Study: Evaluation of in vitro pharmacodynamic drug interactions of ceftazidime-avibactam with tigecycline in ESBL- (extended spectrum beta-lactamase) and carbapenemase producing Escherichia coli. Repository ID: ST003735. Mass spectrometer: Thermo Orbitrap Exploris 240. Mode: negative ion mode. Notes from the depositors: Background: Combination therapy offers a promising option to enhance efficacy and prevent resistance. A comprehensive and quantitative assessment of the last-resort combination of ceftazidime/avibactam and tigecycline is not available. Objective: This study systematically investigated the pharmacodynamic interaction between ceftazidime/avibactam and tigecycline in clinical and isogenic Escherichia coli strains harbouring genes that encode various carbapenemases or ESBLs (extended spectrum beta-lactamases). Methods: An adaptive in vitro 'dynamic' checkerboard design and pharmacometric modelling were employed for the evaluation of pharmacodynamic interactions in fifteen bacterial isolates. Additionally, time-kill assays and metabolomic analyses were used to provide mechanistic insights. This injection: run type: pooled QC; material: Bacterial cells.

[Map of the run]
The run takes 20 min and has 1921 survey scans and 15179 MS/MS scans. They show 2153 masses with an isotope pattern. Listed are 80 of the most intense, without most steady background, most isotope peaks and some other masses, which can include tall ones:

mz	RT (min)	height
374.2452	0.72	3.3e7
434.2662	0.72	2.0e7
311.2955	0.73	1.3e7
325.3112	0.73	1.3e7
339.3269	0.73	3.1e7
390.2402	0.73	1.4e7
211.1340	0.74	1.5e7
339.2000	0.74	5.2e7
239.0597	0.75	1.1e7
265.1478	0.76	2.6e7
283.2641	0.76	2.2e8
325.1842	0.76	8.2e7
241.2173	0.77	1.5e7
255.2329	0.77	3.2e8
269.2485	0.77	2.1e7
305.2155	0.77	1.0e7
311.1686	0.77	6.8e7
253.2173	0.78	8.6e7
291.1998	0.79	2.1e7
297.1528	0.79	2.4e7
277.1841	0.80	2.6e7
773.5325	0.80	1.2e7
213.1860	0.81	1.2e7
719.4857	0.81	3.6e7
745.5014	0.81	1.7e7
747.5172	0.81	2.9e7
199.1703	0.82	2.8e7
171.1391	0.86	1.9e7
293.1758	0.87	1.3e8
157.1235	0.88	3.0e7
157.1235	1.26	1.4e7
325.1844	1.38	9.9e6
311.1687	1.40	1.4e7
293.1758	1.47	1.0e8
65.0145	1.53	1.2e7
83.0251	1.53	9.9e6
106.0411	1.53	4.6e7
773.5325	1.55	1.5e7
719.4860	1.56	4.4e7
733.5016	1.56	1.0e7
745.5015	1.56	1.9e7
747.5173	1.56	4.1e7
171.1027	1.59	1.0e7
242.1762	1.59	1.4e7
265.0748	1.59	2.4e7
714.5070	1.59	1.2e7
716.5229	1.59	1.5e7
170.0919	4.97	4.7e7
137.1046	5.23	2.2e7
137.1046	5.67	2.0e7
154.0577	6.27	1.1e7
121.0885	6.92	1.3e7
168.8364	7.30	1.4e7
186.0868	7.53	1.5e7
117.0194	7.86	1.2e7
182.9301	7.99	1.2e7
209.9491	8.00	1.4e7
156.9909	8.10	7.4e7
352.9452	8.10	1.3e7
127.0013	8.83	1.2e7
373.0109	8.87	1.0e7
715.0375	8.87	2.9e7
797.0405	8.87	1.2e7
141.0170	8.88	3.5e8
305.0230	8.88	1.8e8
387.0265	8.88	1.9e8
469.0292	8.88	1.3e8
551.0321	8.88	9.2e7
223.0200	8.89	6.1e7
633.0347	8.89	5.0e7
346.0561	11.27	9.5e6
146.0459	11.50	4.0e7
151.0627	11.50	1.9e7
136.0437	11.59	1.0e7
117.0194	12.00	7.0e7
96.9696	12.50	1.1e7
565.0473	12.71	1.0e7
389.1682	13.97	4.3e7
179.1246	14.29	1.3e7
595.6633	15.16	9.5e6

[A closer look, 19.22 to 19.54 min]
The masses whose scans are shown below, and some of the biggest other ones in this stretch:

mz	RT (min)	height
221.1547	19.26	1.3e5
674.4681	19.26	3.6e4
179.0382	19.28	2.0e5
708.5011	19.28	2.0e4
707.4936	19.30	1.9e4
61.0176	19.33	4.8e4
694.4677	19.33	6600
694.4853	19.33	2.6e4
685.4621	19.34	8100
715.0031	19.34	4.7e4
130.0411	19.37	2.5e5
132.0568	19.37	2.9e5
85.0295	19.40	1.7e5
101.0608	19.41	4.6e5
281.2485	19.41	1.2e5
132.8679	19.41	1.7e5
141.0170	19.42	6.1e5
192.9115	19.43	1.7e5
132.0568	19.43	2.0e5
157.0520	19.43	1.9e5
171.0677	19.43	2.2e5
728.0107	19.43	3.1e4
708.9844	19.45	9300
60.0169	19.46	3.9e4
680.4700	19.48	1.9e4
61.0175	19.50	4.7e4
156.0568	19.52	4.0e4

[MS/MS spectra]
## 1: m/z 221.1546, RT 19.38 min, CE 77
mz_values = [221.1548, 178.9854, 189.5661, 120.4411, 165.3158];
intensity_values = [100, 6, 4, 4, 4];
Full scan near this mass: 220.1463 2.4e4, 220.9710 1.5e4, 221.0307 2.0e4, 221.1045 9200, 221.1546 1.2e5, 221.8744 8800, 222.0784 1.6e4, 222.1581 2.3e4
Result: The ion is C14H21O2-. A better scan would help confirm this.

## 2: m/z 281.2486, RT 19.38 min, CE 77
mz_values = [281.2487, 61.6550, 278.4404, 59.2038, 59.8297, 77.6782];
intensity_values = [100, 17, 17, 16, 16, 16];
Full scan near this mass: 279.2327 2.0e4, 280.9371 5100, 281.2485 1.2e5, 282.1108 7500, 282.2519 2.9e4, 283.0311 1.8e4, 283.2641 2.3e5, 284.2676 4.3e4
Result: The ion is C18H33O2-. A better scan would help confirm this.

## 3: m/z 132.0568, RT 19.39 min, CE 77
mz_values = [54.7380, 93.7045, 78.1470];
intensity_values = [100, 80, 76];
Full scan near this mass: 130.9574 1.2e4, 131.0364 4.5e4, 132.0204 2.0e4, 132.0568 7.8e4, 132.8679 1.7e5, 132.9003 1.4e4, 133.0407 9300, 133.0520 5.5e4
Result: The ion is C7H6N3-. A better scan would help confirm this. Much of the strong signal is not assigned to this ion.

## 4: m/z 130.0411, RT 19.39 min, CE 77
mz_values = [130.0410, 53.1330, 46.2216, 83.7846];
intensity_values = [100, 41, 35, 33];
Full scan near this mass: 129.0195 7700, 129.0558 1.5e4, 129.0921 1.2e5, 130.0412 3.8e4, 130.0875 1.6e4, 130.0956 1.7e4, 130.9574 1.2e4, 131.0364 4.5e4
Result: The ion is C7H4N3-. A better scan would help confirm this. The spectrum may be mixed.

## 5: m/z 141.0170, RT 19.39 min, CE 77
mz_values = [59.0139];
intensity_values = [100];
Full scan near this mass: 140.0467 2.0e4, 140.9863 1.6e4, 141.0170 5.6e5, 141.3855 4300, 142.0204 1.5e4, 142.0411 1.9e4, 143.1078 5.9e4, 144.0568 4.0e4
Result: Best ion formula, uncertain: C4H6NaO4-. Another ion of the same compound would help confirm this. Confidence 0.88.
Peak formulas, by exact mass:
  59.0139 = C2H3O2- loss of C2H3NaO2

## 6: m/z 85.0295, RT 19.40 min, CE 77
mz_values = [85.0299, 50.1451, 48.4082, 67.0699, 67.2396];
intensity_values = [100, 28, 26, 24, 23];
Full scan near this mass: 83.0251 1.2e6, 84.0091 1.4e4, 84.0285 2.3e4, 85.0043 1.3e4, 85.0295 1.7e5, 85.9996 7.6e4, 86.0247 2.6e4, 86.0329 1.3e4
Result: Best ion formula, uncertain: C4H5O2-. A better scan would help confirm this. Much of the strong signal is not assigned to this ion.

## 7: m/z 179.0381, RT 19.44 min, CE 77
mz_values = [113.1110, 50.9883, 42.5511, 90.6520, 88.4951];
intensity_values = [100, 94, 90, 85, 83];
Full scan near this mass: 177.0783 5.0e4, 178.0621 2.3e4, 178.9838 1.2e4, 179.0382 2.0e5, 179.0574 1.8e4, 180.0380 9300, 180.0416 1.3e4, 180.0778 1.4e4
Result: Best ion formula, uncertain: C6H11O4S-. A better scan would help confirm this. Much of the strong signal is not assigned to this ion.

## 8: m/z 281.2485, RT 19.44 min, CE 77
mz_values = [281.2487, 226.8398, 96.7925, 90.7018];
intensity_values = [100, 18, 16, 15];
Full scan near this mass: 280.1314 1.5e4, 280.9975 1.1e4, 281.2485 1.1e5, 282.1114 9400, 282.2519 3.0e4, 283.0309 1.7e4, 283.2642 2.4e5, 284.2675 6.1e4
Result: The ion is C18H33O2-. A better scan would help confirm this.

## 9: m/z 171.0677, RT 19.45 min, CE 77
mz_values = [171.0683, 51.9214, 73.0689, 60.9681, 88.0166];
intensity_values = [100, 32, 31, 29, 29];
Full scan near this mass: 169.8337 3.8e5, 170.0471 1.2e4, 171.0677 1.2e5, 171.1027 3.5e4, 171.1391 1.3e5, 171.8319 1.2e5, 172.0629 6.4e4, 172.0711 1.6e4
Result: The ion is C9H7N4-. A better scan would help confirm this. The spectrum may be mixed.

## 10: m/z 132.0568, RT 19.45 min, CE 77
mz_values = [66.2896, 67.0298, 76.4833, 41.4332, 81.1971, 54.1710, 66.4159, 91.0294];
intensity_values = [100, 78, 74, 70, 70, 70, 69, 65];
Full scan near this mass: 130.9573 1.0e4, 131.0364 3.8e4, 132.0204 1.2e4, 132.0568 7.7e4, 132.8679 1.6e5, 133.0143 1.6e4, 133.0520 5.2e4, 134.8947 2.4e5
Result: Ion C7H6N3-, likely [M-H]- of C7H7N3; structure open. Much of the strong signal is not assigned to this ion.

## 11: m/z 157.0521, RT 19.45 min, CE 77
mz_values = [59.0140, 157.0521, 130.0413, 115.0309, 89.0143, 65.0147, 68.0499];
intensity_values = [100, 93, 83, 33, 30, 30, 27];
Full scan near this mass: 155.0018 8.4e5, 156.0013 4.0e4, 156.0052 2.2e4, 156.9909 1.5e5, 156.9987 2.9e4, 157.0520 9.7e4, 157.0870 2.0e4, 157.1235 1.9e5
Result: Ion C8H5N4-, likely [M-H]- of C8H6N4; structure open. Confidence 0.91. The spectrum may be mixed.
Peak formulas, by exact mass:
  157.0521 = C8H5N4- (precursor)
  130.0413 = C7H4N3- loss of HCN
  65.0147 = C3HN2- loss of C5H4N2
Chance of each structure for C8H6N4 [M-H]-:
  [3-(cyanoamino)phenyl]cyanamide, N#CNc1cccc(NC#N)c1 0.06
  [2-(cyanoamino)phenyl]cyanamide, N#CNc1ccccc1NC#N 0.06
  quinoxaline-2,3-diimine, N=C1N=c2ccccc2=NC1=N 0.05
  [4-(cyanoamino)phenyl]cyanamide, N#CNc1ccc(NC#N)cc1 0.04
  none of these 0.79

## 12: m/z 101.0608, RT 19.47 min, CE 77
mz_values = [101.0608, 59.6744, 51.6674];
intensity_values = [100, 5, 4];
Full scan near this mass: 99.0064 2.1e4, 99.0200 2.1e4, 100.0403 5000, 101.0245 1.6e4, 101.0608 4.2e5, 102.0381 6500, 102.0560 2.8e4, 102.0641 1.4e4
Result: The ion is C5H9O2-. A better scan would help confirm this.

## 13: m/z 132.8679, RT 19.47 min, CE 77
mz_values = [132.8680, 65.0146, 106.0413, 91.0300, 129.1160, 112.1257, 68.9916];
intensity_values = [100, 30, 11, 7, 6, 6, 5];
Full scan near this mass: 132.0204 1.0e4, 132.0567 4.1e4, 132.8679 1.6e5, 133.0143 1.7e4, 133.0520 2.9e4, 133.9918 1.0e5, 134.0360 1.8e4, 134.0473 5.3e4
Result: Formula: undetermined. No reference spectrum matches.

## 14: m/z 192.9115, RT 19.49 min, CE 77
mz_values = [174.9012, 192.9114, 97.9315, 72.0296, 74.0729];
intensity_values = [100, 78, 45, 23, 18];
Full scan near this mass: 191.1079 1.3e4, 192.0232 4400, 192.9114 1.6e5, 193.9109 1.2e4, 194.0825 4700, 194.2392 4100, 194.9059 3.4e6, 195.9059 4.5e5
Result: Reads as inorganic or metal-containing ion. Confidence 0.65.

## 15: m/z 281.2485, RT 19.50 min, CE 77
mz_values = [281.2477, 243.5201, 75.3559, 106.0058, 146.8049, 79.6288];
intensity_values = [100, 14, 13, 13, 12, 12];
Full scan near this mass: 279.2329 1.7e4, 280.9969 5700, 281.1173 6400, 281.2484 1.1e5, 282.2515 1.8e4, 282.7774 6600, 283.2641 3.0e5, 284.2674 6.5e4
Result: The ion is C18H33O2-. A better scan would help confirm this.

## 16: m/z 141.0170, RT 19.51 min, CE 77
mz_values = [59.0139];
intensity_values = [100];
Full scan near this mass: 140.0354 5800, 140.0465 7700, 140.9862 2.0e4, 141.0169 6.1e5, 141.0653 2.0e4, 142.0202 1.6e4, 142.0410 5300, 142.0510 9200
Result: Best ion formula, uncertain: C4H6NaO4-. Another ion of the same compound would help confirm this. Confidence 0.82.
Peak formulas, by exact mass:
  59.0139 = C2H3O2- loss of C2H3NaO2

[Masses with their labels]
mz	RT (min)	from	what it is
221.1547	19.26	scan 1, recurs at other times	probably C14H21O2- (perhaps background, or a peak's tail)
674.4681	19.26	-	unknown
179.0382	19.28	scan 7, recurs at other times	tentatively C6H11O4S- (the spectrum may be mixed) (perhaps background, or a peak's tail)
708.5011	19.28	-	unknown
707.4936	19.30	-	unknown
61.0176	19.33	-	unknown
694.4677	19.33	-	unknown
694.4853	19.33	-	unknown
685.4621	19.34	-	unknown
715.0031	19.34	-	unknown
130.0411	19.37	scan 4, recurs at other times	probably C7H4N3- (the spectrum may be mixed) (perhaps background, or a peak's tail)
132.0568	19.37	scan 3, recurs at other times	probably C7H6N3- (the spectrum may be mixed) (perhaps background, or a peak's tail)
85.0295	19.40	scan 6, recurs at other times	tentatively C4H5O2- (the spectrum may be mixed) (perhaps background, or a peak's tail)
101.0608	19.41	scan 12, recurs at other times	probably C5H9O2- (perhaps background, or a peak's tail)
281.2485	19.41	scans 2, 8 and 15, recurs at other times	probably C18H33O2- (perhaps background, or a peak's tail)
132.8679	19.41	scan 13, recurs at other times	unknown (perhaps background, or a peak's tail)
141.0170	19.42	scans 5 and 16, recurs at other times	tentatively C4H6NaO4- (perhaps background, or a peak's tail)
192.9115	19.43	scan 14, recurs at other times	probably an inorganic or metal-containing ion (perhaps background, or a peak's tail)
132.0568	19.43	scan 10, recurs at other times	probably C7H7N3 [M-H]- (the spectrum may be mixed) (perhaps background, or a peak's tail)
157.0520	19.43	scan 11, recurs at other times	probably C8H6N4 [M-H]- (the spectrum may be mixed) (perhaps background, or a peak's tail)
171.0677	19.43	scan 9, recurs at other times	probably C9H7N4- (the spectrum may be mixed) (perhaps background, or a peak's tail)
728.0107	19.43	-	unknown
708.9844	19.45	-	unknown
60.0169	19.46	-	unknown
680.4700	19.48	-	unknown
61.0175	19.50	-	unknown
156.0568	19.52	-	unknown